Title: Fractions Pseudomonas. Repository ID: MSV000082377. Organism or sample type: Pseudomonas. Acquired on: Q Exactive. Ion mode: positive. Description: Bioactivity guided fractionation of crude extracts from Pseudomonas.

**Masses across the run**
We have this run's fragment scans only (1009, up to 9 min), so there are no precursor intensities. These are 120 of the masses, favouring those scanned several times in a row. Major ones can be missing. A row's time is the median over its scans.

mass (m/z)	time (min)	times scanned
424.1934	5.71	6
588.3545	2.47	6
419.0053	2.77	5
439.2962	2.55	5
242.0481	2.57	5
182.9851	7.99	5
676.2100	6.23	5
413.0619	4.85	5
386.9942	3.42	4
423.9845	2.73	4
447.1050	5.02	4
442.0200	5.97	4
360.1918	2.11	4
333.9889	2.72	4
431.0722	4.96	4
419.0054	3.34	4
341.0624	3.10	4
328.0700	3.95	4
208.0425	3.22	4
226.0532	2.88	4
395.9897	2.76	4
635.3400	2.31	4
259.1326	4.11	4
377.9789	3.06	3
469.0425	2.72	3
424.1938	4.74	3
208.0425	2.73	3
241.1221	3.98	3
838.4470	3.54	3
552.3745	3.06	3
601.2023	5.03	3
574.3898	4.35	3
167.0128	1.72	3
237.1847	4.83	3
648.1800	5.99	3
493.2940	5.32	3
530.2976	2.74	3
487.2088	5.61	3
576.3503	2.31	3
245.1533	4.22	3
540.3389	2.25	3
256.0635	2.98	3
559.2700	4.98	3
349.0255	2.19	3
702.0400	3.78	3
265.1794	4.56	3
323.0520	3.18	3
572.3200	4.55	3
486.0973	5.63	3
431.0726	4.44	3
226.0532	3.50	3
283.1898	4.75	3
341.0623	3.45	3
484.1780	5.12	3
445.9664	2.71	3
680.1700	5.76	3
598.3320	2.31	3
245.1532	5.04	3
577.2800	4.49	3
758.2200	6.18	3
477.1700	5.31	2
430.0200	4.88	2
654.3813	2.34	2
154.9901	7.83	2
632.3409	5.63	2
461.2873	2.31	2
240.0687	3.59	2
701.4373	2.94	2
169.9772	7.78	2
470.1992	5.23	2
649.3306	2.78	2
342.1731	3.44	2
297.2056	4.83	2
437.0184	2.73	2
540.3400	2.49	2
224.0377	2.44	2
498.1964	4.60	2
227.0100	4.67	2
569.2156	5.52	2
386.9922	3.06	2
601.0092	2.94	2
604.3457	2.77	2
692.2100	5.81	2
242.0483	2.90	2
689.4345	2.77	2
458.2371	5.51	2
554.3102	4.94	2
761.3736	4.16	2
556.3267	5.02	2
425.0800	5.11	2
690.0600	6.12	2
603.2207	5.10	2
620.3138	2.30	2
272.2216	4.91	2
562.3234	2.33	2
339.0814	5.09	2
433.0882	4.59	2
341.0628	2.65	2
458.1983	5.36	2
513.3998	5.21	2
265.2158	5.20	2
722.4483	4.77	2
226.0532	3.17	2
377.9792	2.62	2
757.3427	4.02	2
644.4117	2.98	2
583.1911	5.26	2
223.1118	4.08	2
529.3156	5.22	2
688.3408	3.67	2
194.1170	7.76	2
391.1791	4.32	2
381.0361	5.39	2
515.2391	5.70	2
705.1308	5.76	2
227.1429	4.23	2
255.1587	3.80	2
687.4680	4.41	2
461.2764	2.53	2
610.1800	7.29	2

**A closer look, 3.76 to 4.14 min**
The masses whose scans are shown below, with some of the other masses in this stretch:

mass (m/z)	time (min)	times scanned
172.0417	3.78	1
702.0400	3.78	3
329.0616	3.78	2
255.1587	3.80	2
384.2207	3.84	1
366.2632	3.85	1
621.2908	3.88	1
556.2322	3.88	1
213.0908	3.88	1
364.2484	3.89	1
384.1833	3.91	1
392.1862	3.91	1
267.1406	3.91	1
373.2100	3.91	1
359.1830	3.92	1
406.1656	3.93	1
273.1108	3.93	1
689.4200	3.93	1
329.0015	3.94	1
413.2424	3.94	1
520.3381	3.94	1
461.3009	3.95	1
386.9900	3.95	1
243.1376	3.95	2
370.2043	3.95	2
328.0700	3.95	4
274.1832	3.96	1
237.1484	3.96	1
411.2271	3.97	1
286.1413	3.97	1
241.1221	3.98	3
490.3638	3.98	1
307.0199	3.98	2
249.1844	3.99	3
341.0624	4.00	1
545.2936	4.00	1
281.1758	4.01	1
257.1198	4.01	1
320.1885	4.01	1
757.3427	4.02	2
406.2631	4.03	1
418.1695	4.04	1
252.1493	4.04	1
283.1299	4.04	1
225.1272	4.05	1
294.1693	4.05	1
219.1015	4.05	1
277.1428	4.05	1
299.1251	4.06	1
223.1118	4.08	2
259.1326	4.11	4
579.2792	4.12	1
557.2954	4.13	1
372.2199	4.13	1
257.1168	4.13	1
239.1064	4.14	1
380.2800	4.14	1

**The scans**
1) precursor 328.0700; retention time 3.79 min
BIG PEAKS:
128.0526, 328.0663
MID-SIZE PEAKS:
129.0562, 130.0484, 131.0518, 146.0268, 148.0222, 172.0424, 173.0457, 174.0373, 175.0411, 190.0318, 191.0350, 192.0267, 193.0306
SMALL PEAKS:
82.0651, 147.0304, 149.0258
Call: Small ions: 82.0651 C5H8N+.

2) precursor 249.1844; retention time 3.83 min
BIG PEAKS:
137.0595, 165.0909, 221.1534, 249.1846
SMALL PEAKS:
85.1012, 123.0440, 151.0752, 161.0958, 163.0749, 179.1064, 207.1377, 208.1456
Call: The ion is C16H25O2+. (p = 1.00).
Assigned peaks: 85.1012 = C6H13+; 137.0595 = C8H9O2+; 151.0752 = C9H11O2+ loss of C7H14; 161.0958 = C11H13O+ loss of C5H12O; 165.0909 = C10H13O2+ loss of C6H12; 207.1377 = C13H19O2+ loss of C3H6; 221.1534 = C14H21O2+ loss of C2H4; 249.1846 = C16H25O2+ precursor

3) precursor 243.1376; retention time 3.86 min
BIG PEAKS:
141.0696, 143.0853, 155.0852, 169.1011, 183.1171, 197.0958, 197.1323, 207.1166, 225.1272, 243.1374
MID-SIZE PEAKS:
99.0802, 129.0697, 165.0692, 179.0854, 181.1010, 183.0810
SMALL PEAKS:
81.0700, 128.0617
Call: The ion is C16H19O2+. (p = 1.00).
Possible structures (probability): 38% 6-[2-[(E)-3-hydroxybut-1-enyl]phenyl]hex-5-enoic acid, CC(O)C=Cc1ccccc1C=CCCCC(=O)O as [M+H-H2O]+; 4% O=C1CCC2(O1)C1CCC2Cc2ccccc2C1 as [M+H]+; 3% O=C(O)CCC1(O)C2CCC1Cc1ccccc1C2 as [M+H-H2O]+; 55% not listed
Assigned peaks: 81.0700 = C6H9+; 99.0802 = C6H11O+; 129.0697 = C10H9+; 141.0696 = C11H9+; 143.0853 = C11H11+; 155.0852 = C12H11+ loss of C4H8O2; 165.0692 = C13H9+; 169.1011 = C13H13+ loss of C3H6O2; 179.0854 = C14H11+; 181.1010 = C14H13+ loss of C2H6O2; 183.0810 = C13H11O+ loss of C3H8O; 183.1171 = C14H15+ loss of C2H4O2; 197.0958 = C14H13O+ loss of C2H6O; 197.1323 = C15H17+ loss of CH2O2; 207.1166 = C16H15+ loss of 2 H2O; 225.1272 = C16H17O+ loss of H2O; 243.1374 = C16H19O2+ precursor

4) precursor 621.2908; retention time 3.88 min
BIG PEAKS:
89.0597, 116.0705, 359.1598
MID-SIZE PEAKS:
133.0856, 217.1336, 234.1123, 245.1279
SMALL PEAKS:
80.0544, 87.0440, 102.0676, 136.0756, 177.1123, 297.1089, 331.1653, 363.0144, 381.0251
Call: C33H41N4O8+; most likely C33H40N4O8 as [M+H]+. No structure assigned. (p = 0.87). Likely class: Carboxylic acids and derivatives.
Assigned peaks: 87.0440 = C4H7O2+; 116.0705 = C5H10NO2+; 136.0756 = C8H10NO+; 217.1336 = C13H17N2O+; 234.1123 = C13H16NO3+; 245.1279 = C14H17N2O2+; 297.1089 = C13H17N2O6+; 331.1653 = C18H23N2O4+; 359.1598 = C19H23N2O5+

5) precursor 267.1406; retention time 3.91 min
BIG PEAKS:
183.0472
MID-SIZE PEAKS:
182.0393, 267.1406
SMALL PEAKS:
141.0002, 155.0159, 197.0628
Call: Formula candidates: C15H23O2S+, score 0.84. Assuming C15H23O2S+: assigned ions: 197.0628 C10H13O2S+, 183.0472 C9H11O2S+, 155.0159 C7H7O2S+, 141.0002 C6H5O2S+.

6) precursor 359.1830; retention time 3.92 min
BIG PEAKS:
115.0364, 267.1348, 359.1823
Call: Ion formula probably C19H28NaO5+. (p = 0.66).
Assigned peaks: 115.0364 = C3H8NaO3+; 267.1348 = C16H20NaO2+ loss of C3H8O3; 359.1823 = C19H28NaO5+ precursor

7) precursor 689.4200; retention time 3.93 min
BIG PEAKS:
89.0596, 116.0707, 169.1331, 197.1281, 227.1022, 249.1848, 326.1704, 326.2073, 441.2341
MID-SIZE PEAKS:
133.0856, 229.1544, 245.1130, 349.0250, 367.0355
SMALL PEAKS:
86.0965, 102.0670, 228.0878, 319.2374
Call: Small ions: 116.0707 C5H10NO2+, 89.0596 C4H9O2+, 86.0965 C5H12N+. Commonly read as 89.0596 (polyethylene glycol unit), though other structures fit.

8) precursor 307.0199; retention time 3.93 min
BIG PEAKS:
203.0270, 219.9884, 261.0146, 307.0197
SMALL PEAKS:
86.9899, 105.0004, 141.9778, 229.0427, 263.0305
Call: C13H11N2O3S2+; most likely C13H10N2O3S2 as [M+H]+. No structure assigned. (p = 1.00). Likely class: Carboxylic acids and derivatives.
Possible structures for C13H10N2O3S2 [M+H]+ (probability): 54% O=C(O)C1CSC(c2csc(-c3ccccc3O)n2)=N1; 6% C=COc1ccc2nc(C3=NC(C(=O)O)CS3)sc2c1; 3% O=C(O)C1CSC(C=Cc2nc3ccc(O)cc3s2)=N1; 37% not listed
Assigned peaks: 86.9899 = C3H3OS+; 105.0004 = C3H5O2S+; 141.9778 = C5H4NS2+; 203.0270 = C10H7N2OS+; 219.9884 = C10H6NOS2+ loss of C3H5NO2; 229.0427 = C12H9N2OS+ loss of CH2O2S; 261.0146 = C12H9N2OS2+ loss of CH2O2; 263.0305 = C12H11N2OS2+ loss of CO2; 307.0197 = C13H11N2O3S2+ precursor

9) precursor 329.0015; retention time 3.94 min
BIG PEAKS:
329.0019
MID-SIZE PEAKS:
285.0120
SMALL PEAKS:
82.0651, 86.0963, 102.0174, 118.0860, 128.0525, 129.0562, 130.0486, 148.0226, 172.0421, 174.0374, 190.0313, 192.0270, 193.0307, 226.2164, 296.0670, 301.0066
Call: Comes out with scan 8, and together they fit one molecule, C13H10N2O3S2, as [M+H]+ there and [M+Na]+ here. So this ion is probably C13H10N2NaO3S2+.
Assigned peaks: 174.0374 = C10H8NS+; 285.0120 = C12H10N2NaOS2+ loss of CO2; 301.0066 = C12H10N2NaO2S2+ loss of CO; 329.0019 = C13H10N2NaO3S2+ precursor

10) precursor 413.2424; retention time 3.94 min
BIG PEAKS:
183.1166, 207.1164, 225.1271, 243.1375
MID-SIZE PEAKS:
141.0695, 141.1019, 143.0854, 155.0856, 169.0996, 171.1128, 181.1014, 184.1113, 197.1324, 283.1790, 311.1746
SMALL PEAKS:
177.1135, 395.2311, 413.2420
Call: Ion formula probably C24H33N2O4+. (p = 0.81).
Assigned peaks: 141.0695 = C11H9+; 141.1019 = C7H13N2O+; 143.0854 = C11H11+; 155.0856 = C12H11+; 171.1128 = C8H15N2O2+; 181.1014 = C14H13+; 183.1166 = C14H15+; 184.1113 = C13H14N+; 197.1324 = C15H17+; 207.1164 = C16H15+; 225.1271 = C16H17O+; 243.1375 = C16H19O2+; 283.1790 = C18H23N2O+; 311.1746 = C19H23N2O2+; 395.2311 = C24H31N2O3+ loss of H2O; 413.2420 = C24H33N2O4+ precursor

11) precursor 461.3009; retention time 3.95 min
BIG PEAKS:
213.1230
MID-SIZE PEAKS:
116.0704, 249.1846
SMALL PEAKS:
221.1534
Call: The ion is C26H41N2O5+. (p = 0.98). Likely class: Carboxylic acids and derivatives.
Assigned peaks: 116.0704 = C5H10NO2+; 213.1230 = C10H17N2O3+; 221.1534 = C14H21O2+; 249.1846 = C16H25O2+

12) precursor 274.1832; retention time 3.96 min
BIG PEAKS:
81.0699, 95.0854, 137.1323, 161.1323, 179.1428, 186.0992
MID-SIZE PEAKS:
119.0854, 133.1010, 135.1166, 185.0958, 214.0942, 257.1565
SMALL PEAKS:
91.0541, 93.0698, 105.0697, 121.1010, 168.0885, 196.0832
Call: The ion is C14H28NO2S+. (p = 0.96).
Assigned peaks: 81.0699 = C6H9+; 91.0541 = C7H7+; 93.0698 = C7H9+; 95.0854 = C7H11+; 105.0697 = C8H9+; 119.0854 = C9H11+; 121.1010 = C9H13+; 133.1010 = C10H13+; 135.1166 = C10H15+; 137.1323 = C10H17+; 161.1323 = C12H17+; 179.1428 = C12H19O+; 257.1565 = C14H25O2S+ loss of NH3

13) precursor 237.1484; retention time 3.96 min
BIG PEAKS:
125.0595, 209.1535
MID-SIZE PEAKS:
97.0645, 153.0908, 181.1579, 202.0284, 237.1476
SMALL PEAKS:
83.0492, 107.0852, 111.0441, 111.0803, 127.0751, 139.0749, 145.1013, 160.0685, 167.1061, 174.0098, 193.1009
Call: The ion is C14H21O3+. (p = 1.00).
Assigned peaks: 97.0645 = C6H9O+; 111.0803 = C7H11O+; 125.0595 = C7H9O2+; 153.0908 = C9H13O2+ loss of C5H8O; 167.1061 = C10H15O2+ loss of C4H6O; 181.1579 = C12H21O+ loss of C2O2; 209.1535 = C13H21O2+ loss of CO; 237.1476 = C14H21O3+ precursor

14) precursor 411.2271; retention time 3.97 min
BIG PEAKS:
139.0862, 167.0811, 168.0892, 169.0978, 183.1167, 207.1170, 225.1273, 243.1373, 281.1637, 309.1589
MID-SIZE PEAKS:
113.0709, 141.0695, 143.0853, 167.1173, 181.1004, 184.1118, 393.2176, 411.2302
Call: C24H31N2O4+; most likely C24H30N2O4 as [M+H]+. No structure assigned. (p = 0.81).
Possible structures for C24H30N2O4 [M+H]+ (probability): 13% diethyl 2-(4-benzhydrylpiperazin-1-yl)propanedioate, CCOC(=O)C(C(=O)OCC)N1CCN(C(c2ccccc2)c2ccccc2)CC1; 87% not listed
Assigned peaks: 113.0709 = C5H9N2O+; 139.0862 = C7H11N2O+; 141.0695 = C11H9+; 143.0853 = C11H11+; 167.0811 = C8H11N2O2+; 167.1173 = C9H15N2O+; 168.0892 = C8H12N2O2+•; 169.0978 = C8H13N2O2+; 181.1004 = C14H13+; 183.1167 = C14H15+; 184.1118 = C13H14N+; 207.1170 = C16H15+; 225.1273 = C16H17O+; 243.1373 = C16H19O2+; 281.1637 = C18H21N2O+; 309.1589 = C19H21N2O2+; 393.2176 = C24H29N2O3+ loss of H2O; 411.2302 = C24H31N2O4+ precursor

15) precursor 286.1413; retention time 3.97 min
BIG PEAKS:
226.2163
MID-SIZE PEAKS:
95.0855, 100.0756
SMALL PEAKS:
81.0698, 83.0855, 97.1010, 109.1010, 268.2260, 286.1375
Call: Small ions: 109.1010 C8H13+, 95.0855 C7H11+, 81.0698 C6H9+.

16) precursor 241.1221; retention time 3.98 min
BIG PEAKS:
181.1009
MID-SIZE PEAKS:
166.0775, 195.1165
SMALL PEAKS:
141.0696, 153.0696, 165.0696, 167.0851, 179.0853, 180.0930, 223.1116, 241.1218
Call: The ion is C16H17O2+. (p = 1.00).
Assigned peaks: 141.0696 = C11H9+; 165.0696 = C13H9+ loss of C3H8O2; 166.0775 = C13H10+•; 179.0853 = C14H11+ loss of C2H6O2; 181.1009 = C14H13+ loss of C2H4O2; 195.1165 = C15H15+ loss of CH2O2; 241.1218 = C16H17O2+ precursor

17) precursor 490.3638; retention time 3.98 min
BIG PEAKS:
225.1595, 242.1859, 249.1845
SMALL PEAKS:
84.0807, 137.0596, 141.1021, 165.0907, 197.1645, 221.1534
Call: Formula candidates: C28H48N3O4+, score 0.52. Top candidate: [M+H]+ of C28H47N3O4. Assuming C28H48N3O4+: assigned ions: 249.1845 C16H25O2+, 242.1859 C12H24N3O2+, 225.1595 C12H21N2O2+, 221.1534 C14H21O2+, 197.1645 C11H21N2O+, 165.0907 C10H13O2+, 137.0596 C8H9O2+.

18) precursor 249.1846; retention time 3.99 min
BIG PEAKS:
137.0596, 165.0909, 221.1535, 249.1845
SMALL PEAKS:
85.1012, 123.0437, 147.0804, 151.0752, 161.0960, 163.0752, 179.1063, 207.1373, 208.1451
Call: The ion is C16H25O2+. (p = 1.00).
Assigned peaks: 85.1012 = C6H13+; 123.0437 = C7H7O2+; 137.0596 = C8H9O2+; 151.0752 = C9H11O2+ loss of C7H14; 161.0960 = C11H13O+ loss of C5H12O; 165.0909 = C10H13O2+ loss of C6H12; 179.1063 = C11H15O2+ loss of C5H10; 207.1373 = C13H19O2+ loss of C3H6; 221.1535 = C14H21O2+ loss of C2H4; 249.1845 = C16H25O2+ precursor

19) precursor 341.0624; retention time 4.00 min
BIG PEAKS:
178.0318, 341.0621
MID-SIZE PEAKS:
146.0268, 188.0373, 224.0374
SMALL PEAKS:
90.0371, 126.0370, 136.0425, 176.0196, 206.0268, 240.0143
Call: C14H17N2O4S2+; most likely C14H16N2O4S2 as [M+H]+. No structure assigned. (p = 0.99). Likely class: Carboxylic acids and derivatives.
Assigned peaks: 90.0371 = C3H8NS+; 126.0370 = C6H8NS+; 136.0425 = C4H10NO2S+; 146.0268 = C5H8NO2S+; 178.0318 = C9H8NOS+; 188.0373 = C7H10NO3S+; 206.0268 = C10H8NO2S+; 224.0374 = C10H10NO3S+; 341.0621 = C14H17N2O4S2+ precursor

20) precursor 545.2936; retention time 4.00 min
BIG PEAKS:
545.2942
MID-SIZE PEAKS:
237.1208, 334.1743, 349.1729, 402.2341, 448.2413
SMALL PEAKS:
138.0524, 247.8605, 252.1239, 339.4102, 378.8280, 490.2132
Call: C26H42N4NaO7+; most likely C26H42N4O7 as [M+Na]+. No structure assigned. (p = 0.95).
Assigned peaks: 138.0524 = C5H9NNaO2+; 237.1208 = C10H18N2NaO3+; 252.1239 = C13H18NO4+; 448.2413 = C21H35N3NaO6+ loss of C5H7NO; 545.2942 = C26H42N4NaO7+ precursor

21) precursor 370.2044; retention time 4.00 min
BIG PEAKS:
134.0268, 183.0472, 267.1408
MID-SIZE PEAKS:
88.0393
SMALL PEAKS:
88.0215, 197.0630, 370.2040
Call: C19H32NO4S+; most likely C19H31NO4S as [M+H]+. No structure assigned. (p = 0.95). Likely class: Carboxylic acids and derivatives.
Assigned peaks: 88.0215 = C3H6NS+; 88.0393 = C3H6NO2+; 134.0268 = C4H8NO2S+; 183.0472 = C9H11O2S+; 267.1408 = C15H23O2S+; 370.2040 = C19H32NO4S+ precursor

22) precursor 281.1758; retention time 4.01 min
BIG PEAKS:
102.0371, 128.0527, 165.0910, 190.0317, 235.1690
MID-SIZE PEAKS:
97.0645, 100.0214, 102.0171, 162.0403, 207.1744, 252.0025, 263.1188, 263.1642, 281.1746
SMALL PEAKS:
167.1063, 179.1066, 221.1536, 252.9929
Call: C16H25O4+; most likely C16H24O4 as [M+H]+. No structure assigned. (p = 0.88).
Assigned peaks: 97.0645 = C6H9O+; 165.0910 = C10H13O2+; 167.1063 = C10H15O2+; 179.1066 = C11H15O2+; 207.1744 = C14H23O+ loss of C2H2O3; 221.1536 = C14H21O2+ loss of C2H4O2; 235.1690 = C15H23O2+ loss of CH2O2; 263.1642 = C16H23O3+ loss of H2O; 281.1746 = C16H25O4+ precursor

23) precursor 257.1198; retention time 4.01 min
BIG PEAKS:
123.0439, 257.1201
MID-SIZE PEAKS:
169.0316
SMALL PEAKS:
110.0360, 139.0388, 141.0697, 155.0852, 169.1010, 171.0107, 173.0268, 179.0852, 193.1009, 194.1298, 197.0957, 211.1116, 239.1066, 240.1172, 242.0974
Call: Small ions: 139.0388 C7H7O3+. Formula candidates: C13H21O3S+, score 0.33.

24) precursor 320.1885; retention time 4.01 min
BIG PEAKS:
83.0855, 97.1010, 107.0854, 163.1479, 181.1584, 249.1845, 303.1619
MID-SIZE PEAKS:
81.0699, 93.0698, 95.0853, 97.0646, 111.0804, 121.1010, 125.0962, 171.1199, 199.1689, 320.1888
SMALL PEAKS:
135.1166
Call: The ion is C15H30NO4S+. (p = 1.00). Likely class: Carboxylic acids and derivatives.
Assigned peaks: 81.0699 = C6H9+; 83.0855 = C6H11+; 93.0698 = C7H9+; 95.0853 = C7H11+; 97.0646 = C6H9O+; 97.1010 = C7H13+; 107.0854 = C8H11+; 111.0804 = C7H11O+; 121.1010 = C9H13+; 125.0962 = C8H13O+; 135.1166 = C10H15+; 163.1479 = C12H19+; 171.1199 = C10H19S+; 181.1584 = C12H21O+; 199.1689 = C12H23O2+; 303.1619 = C15H27O4S+ loss of NH3; 320.1888 = C15H30NO4S+ precursor

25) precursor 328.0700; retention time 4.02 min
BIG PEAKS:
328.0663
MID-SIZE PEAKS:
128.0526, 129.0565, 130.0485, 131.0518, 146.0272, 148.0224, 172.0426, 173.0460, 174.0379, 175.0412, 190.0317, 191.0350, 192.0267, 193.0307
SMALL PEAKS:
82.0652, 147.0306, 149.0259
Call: Small ions: 82.0652 C5H8N+.

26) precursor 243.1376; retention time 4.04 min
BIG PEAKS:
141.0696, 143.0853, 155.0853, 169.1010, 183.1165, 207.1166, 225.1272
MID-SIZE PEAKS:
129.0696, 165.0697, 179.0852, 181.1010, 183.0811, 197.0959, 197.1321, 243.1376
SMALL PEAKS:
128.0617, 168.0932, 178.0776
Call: The ion is C16H19O2+. (p = 1.00).
Possible structures (probability): 38% 6-[2-[(E)-3-hydroxybut-1-enyl]phenyl]hex-5-enoic acid, CC(O)C=Cc1ccccc1C=CCCCC(=O)O as [M+H-H2O]+; 4% O=C1CCC2(O1)C1CCC2Cc2ccccc2C1 as [M+H]+; 3% O=C(O)CCC1(O)C2CCC1Cc1ccccc1C2 as [M+H-H2O]+; 55% not listed
Assigned peaks: 129.0696 = C10H9+; 141.0696 = C11H9+; 143.0853 = C11H11+; 155.0853 = C12H11+ loss of C4H8O2; 165.0697 = C13H9+; 169.1010 = C13H13+ loss of C3H6O2; 179.0852 = C14H11+; 181.1010 = C14H13+ loss of C2H6O2; 183.0811 = C13H11O+ loss of C3H8O; 183.1165 = C14H15+ loss of C2H4O2; 197.0959 = C14H13O+ loss of C2H6O; 197.1321 = C15H17+ loss of CH2O2; 207.1166 = C16H15+ loss of 2 H2O; 225.1272 = C16H17O+ loss of H2O; 243.1376 = C16H19O2+ precursor

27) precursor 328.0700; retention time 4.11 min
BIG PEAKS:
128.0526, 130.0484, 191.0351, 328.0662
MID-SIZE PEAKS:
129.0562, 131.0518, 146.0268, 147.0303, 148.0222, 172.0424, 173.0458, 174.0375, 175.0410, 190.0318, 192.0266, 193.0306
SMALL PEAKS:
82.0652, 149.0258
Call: Small ions: 82.0652 C5H8N+.

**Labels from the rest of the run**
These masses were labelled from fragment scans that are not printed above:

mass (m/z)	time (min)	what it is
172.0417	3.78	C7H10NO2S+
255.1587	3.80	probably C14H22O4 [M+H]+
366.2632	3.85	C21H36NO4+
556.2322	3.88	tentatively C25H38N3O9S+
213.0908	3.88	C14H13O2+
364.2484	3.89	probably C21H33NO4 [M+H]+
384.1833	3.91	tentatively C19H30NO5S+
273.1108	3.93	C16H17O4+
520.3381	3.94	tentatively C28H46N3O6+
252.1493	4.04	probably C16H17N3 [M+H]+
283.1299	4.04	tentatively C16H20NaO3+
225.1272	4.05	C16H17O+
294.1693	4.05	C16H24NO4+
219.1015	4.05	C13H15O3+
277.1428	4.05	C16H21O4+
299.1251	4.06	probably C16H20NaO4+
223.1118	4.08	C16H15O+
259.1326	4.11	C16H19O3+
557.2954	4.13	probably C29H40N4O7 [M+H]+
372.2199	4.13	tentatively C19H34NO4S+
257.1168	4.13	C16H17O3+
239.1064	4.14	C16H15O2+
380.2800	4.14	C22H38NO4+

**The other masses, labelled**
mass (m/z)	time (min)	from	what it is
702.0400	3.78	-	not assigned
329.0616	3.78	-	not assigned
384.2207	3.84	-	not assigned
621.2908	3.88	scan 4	probably C33H40N4O8 [M+H]+
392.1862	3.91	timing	probably [M+Na]+ of the molecule that gives 370.2043 (C19H31NO4S)
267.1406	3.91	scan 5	not assigned
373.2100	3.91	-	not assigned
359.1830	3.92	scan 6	tentatively C19H28NaO5+
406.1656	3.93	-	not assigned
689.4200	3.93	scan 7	not assigned
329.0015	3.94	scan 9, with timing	probably [M+Na]+ of the molecule that gives 307.0199 (C13H10N2O3S2)
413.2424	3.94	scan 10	tentatively C24H33N2O4+
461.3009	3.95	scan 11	C26H41N2O5+
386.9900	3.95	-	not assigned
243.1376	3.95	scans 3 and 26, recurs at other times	C16H19O2+ (perhaps background, or a peak's tail)
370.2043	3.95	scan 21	probably C19H31NO4S [M+H]+
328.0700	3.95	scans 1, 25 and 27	not assigned
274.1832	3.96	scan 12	C14H28NO2S+
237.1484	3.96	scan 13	C14H21O3+
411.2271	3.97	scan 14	probably C24H30N2O4 [M+H]+
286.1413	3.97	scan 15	not assigned
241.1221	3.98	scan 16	C16H17O2+
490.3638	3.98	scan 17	not assigned
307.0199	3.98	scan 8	probably C13H10N2O3S2 [M+H]+
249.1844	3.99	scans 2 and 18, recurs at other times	C16H25O2+ (perhaps background, or a peak's tail)
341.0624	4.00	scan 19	probably C14H16N2O4S2 [M+H]+
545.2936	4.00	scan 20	probably C26H42N4O7 [M+Na]+
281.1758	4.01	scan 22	probably C16H24O4 [M+H]+
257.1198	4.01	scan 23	not assigned
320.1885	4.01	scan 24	C15H30NO4S+
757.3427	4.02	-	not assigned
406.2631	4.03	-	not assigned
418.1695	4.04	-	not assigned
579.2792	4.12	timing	probably [M+Na]+ of the molecule that gives 557.2954 (C29H40N4O7)

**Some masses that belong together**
- At 3.95 min, 2 masses probably come from one molecule, C19H31NO4S: 370.2043 [M+H]+ and 392.1862 [M+Na]+.
- At 3.98 min, 2 masses probably come from one molecule, C13H10N2O3S2: 307.0199 [M+H]+ and 329.0015 [M+Na]+.
- At 4.13 min, 2 masses probably come from one molecule, C29H40N4O7: 557.2954 [M+H]+ and 579.2792 [M+Na]+.